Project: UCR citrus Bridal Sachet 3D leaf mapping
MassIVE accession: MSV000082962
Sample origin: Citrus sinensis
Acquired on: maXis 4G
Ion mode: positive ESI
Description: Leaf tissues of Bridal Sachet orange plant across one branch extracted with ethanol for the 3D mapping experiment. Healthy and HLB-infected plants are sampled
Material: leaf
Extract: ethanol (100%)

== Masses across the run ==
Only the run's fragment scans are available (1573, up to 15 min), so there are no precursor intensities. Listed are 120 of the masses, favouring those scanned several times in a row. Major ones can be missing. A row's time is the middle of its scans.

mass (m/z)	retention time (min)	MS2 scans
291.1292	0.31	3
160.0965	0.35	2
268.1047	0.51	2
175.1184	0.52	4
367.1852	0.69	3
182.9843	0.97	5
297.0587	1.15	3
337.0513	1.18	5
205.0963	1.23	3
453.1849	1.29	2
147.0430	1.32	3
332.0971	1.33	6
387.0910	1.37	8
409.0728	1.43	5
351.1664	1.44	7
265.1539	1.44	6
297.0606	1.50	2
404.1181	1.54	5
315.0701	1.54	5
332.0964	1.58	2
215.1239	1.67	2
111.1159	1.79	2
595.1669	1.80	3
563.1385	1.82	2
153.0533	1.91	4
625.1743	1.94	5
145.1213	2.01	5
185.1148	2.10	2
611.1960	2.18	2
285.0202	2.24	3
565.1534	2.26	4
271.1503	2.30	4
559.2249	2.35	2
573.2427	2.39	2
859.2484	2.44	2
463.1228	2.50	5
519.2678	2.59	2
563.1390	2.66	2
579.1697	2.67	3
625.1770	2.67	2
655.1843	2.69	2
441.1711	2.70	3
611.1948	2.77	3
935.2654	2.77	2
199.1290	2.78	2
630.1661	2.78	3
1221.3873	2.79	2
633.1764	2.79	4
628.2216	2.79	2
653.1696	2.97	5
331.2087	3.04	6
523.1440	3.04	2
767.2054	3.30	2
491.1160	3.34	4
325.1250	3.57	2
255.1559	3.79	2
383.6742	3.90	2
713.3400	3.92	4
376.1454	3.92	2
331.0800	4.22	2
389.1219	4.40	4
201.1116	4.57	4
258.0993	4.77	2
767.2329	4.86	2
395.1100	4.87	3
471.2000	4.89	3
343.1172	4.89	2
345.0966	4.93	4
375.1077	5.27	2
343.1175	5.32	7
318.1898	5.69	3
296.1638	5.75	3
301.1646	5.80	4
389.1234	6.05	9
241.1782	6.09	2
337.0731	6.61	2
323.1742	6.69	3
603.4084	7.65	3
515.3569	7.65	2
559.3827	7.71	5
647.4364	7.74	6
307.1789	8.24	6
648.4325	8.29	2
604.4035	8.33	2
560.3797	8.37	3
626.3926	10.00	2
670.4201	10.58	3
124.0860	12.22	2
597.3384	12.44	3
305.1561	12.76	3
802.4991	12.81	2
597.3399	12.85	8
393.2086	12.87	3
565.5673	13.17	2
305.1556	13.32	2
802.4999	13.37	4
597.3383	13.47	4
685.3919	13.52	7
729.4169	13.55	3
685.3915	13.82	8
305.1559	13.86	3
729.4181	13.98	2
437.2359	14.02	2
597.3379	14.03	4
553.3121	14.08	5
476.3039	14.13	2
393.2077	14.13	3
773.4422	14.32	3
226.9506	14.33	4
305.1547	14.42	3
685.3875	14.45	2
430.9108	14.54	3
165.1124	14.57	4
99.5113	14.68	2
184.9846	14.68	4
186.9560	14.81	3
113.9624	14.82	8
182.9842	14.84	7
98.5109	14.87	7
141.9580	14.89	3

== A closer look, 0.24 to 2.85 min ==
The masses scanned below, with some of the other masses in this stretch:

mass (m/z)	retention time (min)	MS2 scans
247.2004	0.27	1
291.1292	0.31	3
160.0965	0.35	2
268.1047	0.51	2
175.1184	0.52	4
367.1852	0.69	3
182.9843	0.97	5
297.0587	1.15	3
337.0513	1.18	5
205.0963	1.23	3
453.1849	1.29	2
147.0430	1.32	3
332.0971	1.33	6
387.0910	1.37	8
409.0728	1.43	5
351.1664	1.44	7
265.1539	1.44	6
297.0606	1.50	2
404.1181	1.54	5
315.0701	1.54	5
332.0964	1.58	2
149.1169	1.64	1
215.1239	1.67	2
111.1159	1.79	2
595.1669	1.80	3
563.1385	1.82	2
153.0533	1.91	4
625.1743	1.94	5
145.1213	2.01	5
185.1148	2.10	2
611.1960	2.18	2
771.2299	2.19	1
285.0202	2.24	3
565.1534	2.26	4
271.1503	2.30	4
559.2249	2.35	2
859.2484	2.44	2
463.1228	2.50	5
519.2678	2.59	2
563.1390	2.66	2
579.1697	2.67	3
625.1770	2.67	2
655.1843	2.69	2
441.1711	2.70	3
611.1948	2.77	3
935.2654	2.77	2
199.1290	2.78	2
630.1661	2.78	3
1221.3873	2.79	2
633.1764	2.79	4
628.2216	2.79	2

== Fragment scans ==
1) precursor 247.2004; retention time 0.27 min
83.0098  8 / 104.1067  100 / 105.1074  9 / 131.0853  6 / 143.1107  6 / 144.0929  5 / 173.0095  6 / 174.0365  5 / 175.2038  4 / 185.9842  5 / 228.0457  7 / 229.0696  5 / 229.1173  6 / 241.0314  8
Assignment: Low-mass fragments fit 104.1067 C5H14NO+. Commonly read as 104.1067 (choline), though other structures fit. No formula scored well. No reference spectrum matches.

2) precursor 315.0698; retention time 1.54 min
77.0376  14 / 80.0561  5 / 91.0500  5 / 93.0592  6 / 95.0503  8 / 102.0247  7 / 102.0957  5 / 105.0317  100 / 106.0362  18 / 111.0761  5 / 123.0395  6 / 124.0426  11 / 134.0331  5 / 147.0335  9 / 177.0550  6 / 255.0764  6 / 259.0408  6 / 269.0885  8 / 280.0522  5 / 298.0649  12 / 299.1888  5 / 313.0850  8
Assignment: [M+H]+ of C13H14O9; best candidate, uncertain: 2-benzoyloxy-3,4,5-trihydroxyhexanedioic acid, O=C(OC(C(=O)O)C(O)C(O)C(O)C(=O)O)c1ccccc1. A better scan would help confirm this.
Assigned peaks:
  177.0550: C10H9O3+
  105.0317: C7H5O+
  95.0503: C6H7O+
  77.0376: C6H5+
Ranked candidates for C13H14O9 [M+H]+:
  2-benzoyloxy-3,4,5-trihydroxyhexanedioic acid, O=C(OC(C(=O)O)C(O)C(O)C(O)C(=O)O)c1ccccc1, p=0.59
  other, p=0.41

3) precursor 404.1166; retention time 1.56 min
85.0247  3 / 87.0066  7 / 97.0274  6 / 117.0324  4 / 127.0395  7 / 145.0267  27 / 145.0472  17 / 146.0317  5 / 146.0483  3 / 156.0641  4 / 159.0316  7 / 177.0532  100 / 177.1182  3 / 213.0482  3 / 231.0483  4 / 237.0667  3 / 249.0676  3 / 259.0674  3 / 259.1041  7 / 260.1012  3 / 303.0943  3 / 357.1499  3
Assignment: Ion formula probably C16H22NO11+. This ion alone may not settle the call.
Assigned peaks:
  177.0532: C10H9O3+
  145.0267: C9H5O2+
  127.0395: C6H7O3+
  117.0324: C8H5O+
  97.0274: C5H5O2+
  87.0066: C3H3O3+

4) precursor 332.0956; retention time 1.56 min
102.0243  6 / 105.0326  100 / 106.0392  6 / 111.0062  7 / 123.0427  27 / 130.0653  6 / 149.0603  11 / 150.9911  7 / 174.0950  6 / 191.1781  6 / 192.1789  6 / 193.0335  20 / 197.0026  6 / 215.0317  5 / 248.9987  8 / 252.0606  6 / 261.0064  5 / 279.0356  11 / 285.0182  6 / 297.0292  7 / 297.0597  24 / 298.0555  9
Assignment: Comes out with scan 2, and the two masses fit one molecule, C13H14O9, as [M+H]+ there and [M+NH4]+ here. So this ion is probably C13H18NO9+.
Assigned peaks:
  298.0555: C12H12NO8+
  297.0597: C13H13O8+
  215.0317: C12H7O4+
  193.0335: C6H9O7+
  149.0603: C9H9O2+
  123.0427: C7H7O2+
  111.0062: C5H3O3+
  105.0326: C7H5O+
Ranked candidates for C13H14O9 [M+NH4]+:
  2-benzoyloxy-3,4,5-trihydroxyhexanedioic acid, O=C(OC(C(=O)O)C(O)C(O)C(O)C(=O)O)c1ccccc1, p=0.45
  O=C(OC(C(O)C(=O)O)C(O)C(O)C(=O)O)c1ccccc1 (in silico), p=0.04
  other, p=0.51

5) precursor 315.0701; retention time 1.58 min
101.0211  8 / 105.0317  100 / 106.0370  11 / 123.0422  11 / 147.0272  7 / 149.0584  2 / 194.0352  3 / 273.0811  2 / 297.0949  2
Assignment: [M+H]+ of C13H14O9; best candidate, uncertain: 2-benzoyloxy-3,4,5-trihydroxyhexanedioic acid, O=C(OC(C(=O)O)C(O)C(O)C(O)C(=O)O)c1ccccc1.
Assigned peaks:
  147.0272: C5H7O5+
  123.0422: C7H7O2+
  105.0317: C7H5O+
Ranked candidates for C13H14O9 [M+H]+:
  2-benzoyloxy-3,4,5-trihydroxyhexanedioic acid, O=C(OC(C(=O)O)C(O)C(O)C(O)C(=O)O)c1ccccc1, p=0.64
  other, p=0.36

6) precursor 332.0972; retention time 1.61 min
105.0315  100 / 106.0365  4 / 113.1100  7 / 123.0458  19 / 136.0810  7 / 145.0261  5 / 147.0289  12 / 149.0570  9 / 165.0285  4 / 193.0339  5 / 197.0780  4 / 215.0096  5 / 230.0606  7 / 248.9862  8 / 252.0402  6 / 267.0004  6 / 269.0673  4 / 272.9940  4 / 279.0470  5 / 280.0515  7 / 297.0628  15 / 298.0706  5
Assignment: Elutes with scan 2, and the two masses fit one molecule, C13H14O9, as [M+H]+ there and [M+NH4]+ here. That would make the ion C13H18NO9+.

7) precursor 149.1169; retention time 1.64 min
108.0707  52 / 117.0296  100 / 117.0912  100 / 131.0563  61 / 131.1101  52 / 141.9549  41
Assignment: Ion formula probably C7H17O3+.

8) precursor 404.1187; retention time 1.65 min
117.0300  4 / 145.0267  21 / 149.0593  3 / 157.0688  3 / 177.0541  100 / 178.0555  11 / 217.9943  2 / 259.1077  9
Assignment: Likely O-Feruloylgalactaric acid, COc1cc(C=CC(=O)OC(C(=O)O)C(O)C(O)C(O)C(=O)O)ccc1O (C16H18O11, [M+NH4]+). Likely class: Organooxygen compounds.
Assigned peaks:
  177.0541: C10H9O3+ feruloyl acylium
  145.0267: C9H5O2+
Ranked candidates for C16H18O11 [M+NH4]+:
  O-Feruloylgalactaric acid, COc1cc(C=CC(=O)OC(C(=O)O)C(O)C(O)C(O)C(=O)O)ccc1O, p=0.80
  other, p=0.20

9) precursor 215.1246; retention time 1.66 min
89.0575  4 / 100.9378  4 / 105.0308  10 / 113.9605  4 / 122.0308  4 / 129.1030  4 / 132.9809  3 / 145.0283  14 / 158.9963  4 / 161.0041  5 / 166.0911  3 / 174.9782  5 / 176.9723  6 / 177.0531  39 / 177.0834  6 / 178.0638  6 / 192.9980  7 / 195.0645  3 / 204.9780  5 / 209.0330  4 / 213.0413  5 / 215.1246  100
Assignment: Composition C9H20NaO4+; not identified further. This ion alone may not settle the call.

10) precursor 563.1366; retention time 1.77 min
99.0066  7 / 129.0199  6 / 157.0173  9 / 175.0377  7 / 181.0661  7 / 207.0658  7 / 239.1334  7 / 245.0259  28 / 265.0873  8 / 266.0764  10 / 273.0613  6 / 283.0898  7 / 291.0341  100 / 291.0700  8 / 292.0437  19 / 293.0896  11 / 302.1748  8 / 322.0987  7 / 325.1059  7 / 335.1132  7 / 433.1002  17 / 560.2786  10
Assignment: Ion formula probably C26H27O14+. A better scan would help confirm this.
Assigned peaks:
  433.1002: C17H21O13+
  335.1132: C17H19O7+
  325.1059: C19H17O5+
  291.0700: C11H15O9+
  291.0341: C10H11O10+
  273.0613: C11H13O8+
  265.0873: C17H13O3+
  245.0259: C9H9O8+
  207.0658: C11H11O4+
  175.0377: C10H7O3+
  99.0066: C4H3O3+

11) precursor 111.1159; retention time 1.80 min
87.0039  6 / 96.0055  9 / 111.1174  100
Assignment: Ion formula probably C8H15+.

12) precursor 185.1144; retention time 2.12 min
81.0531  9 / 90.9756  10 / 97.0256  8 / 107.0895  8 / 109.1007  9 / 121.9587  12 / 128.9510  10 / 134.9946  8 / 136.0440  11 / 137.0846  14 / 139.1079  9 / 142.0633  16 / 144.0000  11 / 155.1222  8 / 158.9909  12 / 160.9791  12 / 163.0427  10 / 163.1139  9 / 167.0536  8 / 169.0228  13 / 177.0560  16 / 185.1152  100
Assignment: Ion formula probably C6H13N6O+. This ion alone may not settle the call. Much of the strong signal is not assigned to this ion.

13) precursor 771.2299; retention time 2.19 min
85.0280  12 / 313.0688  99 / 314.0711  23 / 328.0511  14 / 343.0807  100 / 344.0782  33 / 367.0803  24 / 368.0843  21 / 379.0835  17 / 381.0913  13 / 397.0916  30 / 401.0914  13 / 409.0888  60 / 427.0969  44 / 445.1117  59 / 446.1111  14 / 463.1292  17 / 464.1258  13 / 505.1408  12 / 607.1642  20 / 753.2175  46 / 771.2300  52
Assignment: [M+H]+ of C34H42O20; a weak lead is 7-O-[alpha-rhamnosyl-(1->2)-glucosyl]isoscoparin, COc1cc(-c2cc(=O)c3c(O)c(C4OC(CO)C(O)C(O)C4O)c(OC4OC(CO)C(O)C(O)C4OC4OC(C)C(O)C(O)C4O)cc3o2)ccc1O or something close to it. Likely class: Flavonoids.
Assigned peaks:
  771.2300: C34H43O20+ precursor
  753.2175: C34H41O19+
  505.1408: C17H29O17+
  463.1292: C15H27O16+
  445.1117: C22H21O10+
  427.0969: C22H19O9+
  409.0888: C22H17O8+
  397.0916: C21H17O8+
  367.0803: C20H15O7+
  343.0807: C18H15O7+
  313.0688: C17H13O6+
  85.0280: C4H5O2+

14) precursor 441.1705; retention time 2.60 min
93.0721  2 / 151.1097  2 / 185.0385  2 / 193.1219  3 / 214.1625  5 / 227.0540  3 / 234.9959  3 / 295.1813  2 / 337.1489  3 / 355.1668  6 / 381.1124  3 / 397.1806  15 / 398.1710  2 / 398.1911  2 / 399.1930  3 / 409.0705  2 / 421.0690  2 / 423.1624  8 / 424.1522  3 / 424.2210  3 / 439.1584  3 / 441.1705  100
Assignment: Ion formula probably C19H30NaO10+. A better scan would help confirm this.

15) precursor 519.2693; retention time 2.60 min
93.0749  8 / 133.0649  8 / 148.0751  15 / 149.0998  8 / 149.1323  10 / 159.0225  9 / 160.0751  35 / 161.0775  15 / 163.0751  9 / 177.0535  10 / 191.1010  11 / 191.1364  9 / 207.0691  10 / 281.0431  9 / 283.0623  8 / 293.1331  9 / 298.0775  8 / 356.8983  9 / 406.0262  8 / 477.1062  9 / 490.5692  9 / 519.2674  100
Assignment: C27H39N2O8+; most likely C27H38N2O8 as [M+H]+. No structure assigned. A better scan would help confirm this.
Assigned peaks:
  519.2674: C27H39N2O8+ precursor
  293.1331: C11H21N2O7+
  281.0431: C16H9O5+
  191.1010: C7H15N2O4+
  177.0535: C10H9O3+
  163.0751: C10H11O2+
  160.0751: C10H10NO+
  149.1323: C11H17+
  148.0751: C9H10NO+
  133.0649: C9H9O+

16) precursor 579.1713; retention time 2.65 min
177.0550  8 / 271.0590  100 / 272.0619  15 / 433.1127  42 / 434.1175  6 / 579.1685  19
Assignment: [M+H]+ of C27H30O14; a weak lead is Isorhoifolin, CC1OC(OCC2OC(Oc3cc(O)c4c(=O)cc(-c5ccc(O)cc5)oc4c3)C(O)C(O)C2O)C(O)C(O)C1O or something close to it.
Assigned peaks:
  579.1685: C27H31O14+ precursor
  433.1127: C21H21O10+
  271.0590: C15H11O5+
  177.0550: C10H9O3+

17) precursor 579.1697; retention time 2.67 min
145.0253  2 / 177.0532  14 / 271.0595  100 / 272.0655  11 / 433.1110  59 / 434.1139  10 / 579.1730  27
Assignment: [M+H]+ of C27H30O14; a weak lead is Isorhoifolin, CC1OC(OCC2OC(Oc3cc(O)c4c(=O)cc(-c5ccc(O)cc5)oc4c3)C(O)C(O)C2O)C(O)C(O)C1O or something close to it.
Assigned peaks:
  579.1730: C27H31O14+ precursor
  433.1110: C21H21O10+
  271.0595: C15H11O5+
  177.0532: C10H9O3+

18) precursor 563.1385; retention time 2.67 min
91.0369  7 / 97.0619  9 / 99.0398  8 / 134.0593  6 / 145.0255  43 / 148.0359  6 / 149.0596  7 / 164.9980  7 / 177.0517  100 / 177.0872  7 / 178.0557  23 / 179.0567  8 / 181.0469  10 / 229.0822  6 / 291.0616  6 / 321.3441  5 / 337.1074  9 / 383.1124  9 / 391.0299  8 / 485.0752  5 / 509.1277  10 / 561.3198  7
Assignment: Ion formula probably C26H27O14+. A better scan would help confirm this. Much of the strong signal is not assigned to this ion.

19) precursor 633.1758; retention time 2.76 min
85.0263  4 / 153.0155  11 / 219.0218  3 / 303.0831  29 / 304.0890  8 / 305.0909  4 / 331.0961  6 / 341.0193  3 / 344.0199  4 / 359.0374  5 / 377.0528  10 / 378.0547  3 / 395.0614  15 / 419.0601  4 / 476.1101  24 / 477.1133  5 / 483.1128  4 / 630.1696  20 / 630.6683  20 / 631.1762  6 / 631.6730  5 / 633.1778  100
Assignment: [M+Na]+ of C28H34O15; probably COc1cc(C2CC(=O)c3c(O)cc(OC4OC(CO)C(O)C(O)C4OC4OC(C)C(O)C(O)C4O)cc3O2)ccc1O or a near isomer.
Assigned peaks:
  395.0614: C17H15O11+
  153.0155: C5H6NaO4+
  85.0263: C2H6NaO2+

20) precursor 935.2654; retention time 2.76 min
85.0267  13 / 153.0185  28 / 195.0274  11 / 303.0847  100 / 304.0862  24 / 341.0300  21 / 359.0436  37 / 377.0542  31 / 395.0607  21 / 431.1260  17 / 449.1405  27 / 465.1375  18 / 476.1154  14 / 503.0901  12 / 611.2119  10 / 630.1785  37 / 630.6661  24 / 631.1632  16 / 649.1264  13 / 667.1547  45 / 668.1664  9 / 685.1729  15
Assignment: Ion formula probably C39H51O26+. A better scan would help confirm this.
Assigned peaks:
  667.1547: C22H35O23+
  465.1375: C22H25O11+
  431.1260: C29H19O4+
  395.0607: C17H15O11+
  377.0542: C10H17O15+
  359.0436: C10H15O14+
  341.0300: C17H9O8+
  303.0847: C16H15O6+
  195.0274: C9H7O5+
  153.0185: C7H5O4+
  85.0267: C4H5O2+
Ranked candidates for C39H50O26 [M+H]+:
  CC1OC(OC2C(O)C(CO)OC(OCC3OC(Oc4c(-c5ccc(O)c(O)c5)oc5cc(O)cc(O)c5c4=O)C(O)C(O)C3O)C2O)C(O)C(OC2OC(CO)C(O)C(O)C2O)C1O, p=0.05
  Quercetin 3-sophorotrioside 7-rhamnoside, CC1OC(Oc2cc(O)c3c(=O)c(OC4OC(CO)C(O)C(O)C4OC4OC(CO)C(O)C(O)C4OC4OC(CO)C(O)C(O)C4O)c(-c4ccc(O)c(O)c4)oc3c2)C(O)C(O)C1O, p=0.04
  CC1OC(OCC2OC(OC3C(OC4C(Oc5c(-c6ccc(O)c(O)c6)oc6cc(O)cc(O)c6c5=O)OC(CO)C(O)C4O)OC(CO)C(O)C3O)C(O)C(O)C2O)C(O)C(O)C1O, p=0.03
  CC1OC(OCC2OC(Oc3c(-c4ccc(O)c(O)c4)oc4cc(O)cc(O)c4c3=O)C(OC3OC(CO)C(O)C(O)C3OC3OC(CO)C(O)C(O)C3O)C(O)C2O)C(O)C(O)C1O, p=0.03
  CC1OC(OCC2OC(Oc3c(-c4ccc(O)c(O)c4)oc4cc(OC5OC(CO)C(O)C(O)C5OC5OC(CO)C(O)C(O)C5O)cc(O)c4c3=O)C(O)C(O)C2O)C(O)C(O)C1O, p=0.03
  other, p=0.82

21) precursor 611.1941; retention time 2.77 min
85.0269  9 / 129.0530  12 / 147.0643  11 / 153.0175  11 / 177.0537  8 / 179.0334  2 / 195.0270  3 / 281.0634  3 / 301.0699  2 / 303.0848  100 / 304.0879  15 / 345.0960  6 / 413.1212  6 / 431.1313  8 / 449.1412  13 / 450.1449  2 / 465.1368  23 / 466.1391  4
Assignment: Elutes with scan 19, and together they fit one molecule, C28H34O15, as [M+Na]+ there and [M+H]+ here. From this scan alone: Level 2: Hesperidin | C28H34O15 | [M+H]+ | COc1ccc(C2CC(=O)c3c(O)cc(OC4OC(COC5OC(C)C(O)C(O)C5O)C(O)C(O)C4O)cc3O2)cc1O The spectrum does not separate it from Neohesperidin (COc1ccc(C2CC(=O)c3c(O)cc(OC4OC(CO)C(O)C(O)C4OC4OC(C)C(O)C(O)C4O)cc3O2)cc1O). Class: Flavonoids.
Assigned peaks:
  465.1368: C22H25O11+
  449.1412: C22H25O10+
  431.1313: C22H23O9+
  413.1212: C22H21O8+
  345.0960: C18H17O7+
  303.0848: C16H15O6+
  195.0270: C9H7O5+
  179.0334: C9H7O4+
  177.0537: C10H9O3+
  153.0175: C7H5O4+
  147.0643: C6H11O4+
  129.0530: C6H9O3+
  85.0269: C4H5O2+

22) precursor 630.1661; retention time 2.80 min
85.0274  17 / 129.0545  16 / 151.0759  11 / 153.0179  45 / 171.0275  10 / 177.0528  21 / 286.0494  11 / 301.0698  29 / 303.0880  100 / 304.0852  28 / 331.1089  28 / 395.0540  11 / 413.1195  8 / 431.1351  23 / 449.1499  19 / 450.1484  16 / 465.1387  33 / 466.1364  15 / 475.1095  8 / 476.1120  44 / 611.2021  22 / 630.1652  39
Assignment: Ranked ion formulas (unconfirmed): C26H32NO17+, score 0.46. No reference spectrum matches.

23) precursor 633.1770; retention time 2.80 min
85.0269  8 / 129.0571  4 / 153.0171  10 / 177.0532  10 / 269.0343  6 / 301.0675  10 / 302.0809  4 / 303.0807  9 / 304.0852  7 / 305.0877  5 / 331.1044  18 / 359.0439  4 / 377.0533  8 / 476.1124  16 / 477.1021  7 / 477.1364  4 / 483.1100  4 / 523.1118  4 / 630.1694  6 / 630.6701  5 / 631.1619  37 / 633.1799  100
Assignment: Ion formula probably C28H34NaO15+.
Assigned peaks:
  633.1799: C28H34NaO15+ precursor
  305.0877: C12H17O9+
  153.0171: C7H5O4+

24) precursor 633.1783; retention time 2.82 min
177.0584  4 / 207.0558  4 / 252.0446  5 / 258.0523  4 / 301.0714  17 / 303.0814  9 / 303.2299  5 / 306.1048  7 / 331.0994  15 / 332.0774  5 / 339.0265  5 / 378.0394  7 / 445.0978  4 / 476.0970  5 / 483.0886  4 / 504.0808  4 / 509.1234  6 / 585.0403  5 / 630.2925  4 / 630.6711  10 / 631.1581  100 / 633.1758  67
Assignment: Ion formula probably C28H34NaO15+.

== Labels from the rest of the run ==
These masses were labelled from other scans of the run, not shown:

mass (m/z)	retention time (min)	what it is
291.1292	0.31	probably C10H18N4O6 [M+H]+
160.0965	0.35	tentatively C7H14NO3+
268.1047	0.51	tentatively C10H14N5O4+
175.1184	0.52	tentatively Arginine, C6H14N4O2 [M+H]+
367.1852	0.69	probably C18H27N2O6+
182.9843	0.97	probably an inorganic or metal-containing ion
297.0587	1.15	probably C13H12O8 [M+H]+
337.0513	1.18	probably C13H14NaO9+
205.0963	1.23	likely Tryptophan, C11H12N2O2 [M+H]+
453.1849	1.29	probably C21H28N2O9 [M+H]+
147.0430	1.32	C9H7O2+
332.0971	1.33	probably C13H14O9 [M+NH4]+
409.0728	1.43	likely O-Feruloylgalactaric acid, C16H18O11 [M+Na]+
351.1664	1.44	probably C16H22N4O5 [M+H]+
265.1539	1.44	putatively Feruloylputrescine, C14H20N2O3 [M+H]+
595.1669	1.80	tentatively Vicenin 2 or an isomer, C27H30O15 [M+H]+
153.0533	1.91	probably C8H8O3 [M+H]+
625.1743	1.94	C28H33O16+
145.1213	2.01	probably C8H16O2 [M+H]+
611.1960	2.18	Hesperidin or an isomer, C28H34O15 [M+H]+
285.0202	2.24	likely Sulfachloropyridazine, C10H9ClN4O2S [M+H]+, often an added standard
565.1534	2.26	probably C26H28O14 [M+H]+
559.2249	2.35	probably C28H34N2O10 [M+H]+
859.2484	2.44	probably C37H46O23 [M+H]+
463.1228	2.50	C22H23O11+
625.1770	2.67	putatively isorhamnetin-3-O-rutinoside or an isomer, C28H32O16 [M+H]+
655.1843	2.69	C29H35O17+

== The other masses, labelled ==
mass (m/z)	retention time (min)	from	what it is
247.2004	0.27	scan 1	not assigned
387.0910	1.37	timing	probably [M+H]+ of the molecule that gives 409.0728 (likely O-Feruloylgalactaric acid)
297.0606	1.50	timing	probably [M+H-H2O]+ of the molecule that gives 315.0701 (C13H14O9)
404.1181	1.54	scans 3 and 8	likely O-Feruloylgalactaric acid, C16H18O11 [M+NH4]+
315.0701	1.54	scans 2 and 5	tentatively 2-benzoyloxy-3,4,5-trihydroxyhexanedioic acid, C13H14O9 [M+H]+
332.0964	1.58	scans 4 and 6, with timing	probably [M+NH4]+ of the molecule that gives 315.0701 (C13H14O9)
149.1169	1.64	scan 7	tentatively C7H17O3+
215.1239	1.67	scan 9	probably C9H20NaO4+
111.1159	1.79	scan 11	tentatively C8H15+
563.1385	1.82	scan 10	tentatively C26H27O14+
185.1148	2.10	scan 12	tentatively C6H13N6O+ (the spectrum may be mixed)
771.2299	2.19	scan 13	tentatively 7-O-[alpha-rhamnosyl-(1->2)-glucosyl]isoscoparin or an isomer, C34H42O20 [M+H]+
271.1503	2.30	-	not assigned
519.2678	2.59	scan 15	probably C27H38N2O8 [M+H]+
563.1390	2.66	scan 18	tentatively C26H27O14+ (the spectrum may be mixed)
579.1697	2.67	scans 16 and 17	tentatively Isorhoifolin or an isomer, C27H30O14 [M+H]+
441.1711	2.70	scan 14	tentatively C19H30NaO10+
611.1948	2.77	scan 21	putatively Hesperidin or an isomer, C28H34O15 [M+H]+
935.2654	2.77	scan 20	tentatively C39H51O26+
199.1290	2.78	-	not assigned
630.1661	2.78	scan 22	not assigned
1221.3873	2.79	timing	probably [2M+H]+ of the molecule that gives 611.1948 (putatively Hesperidin or an isomer)
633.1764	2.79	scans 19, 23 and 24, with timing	likely COc1cc(C2CC(=O)c3c(O)cc(OC4OC(CO)C(O)C(O)C4OC4OC(C)C(O)C(O)C4O)cc3O2)ccc1O or an isomer, C28H34O15 [M+Na]+, though it may just be [M+Na]+ of the molecule that gives 611.1948 (putatively Hesperidin or an isomer)
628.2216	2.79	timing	probably [M+NH4]+ of the molecule that gives 611.1948 (putatively Hesperidin or an isomer)

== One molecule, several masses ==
- At 1.43 min, 2 masses probably come from one molecule, likely O-Feruloylgalactaric acid (C16H18O11): 409.0728 [M+Na]+ and 387.0910 [M+H]+.
- At 1.54 min, 3 masses probably come from one molecule, tentatively 2-benzoyloxy-3,4,5-trihydroxyhexanedioic acid (C13H14O9): 315.0701 [M+H]+, 332.0964 [M+NH4]+ and 297.0606 [M+H-H2O]+.
- At 2.77 min, 3 masses probably come from one molecule, putatively Hesperidin or an isomer (C28H34O15): 611.1948 [M+H]+, 628.2216 [M+NH4]+ and 1221.3873 [2M+H]+.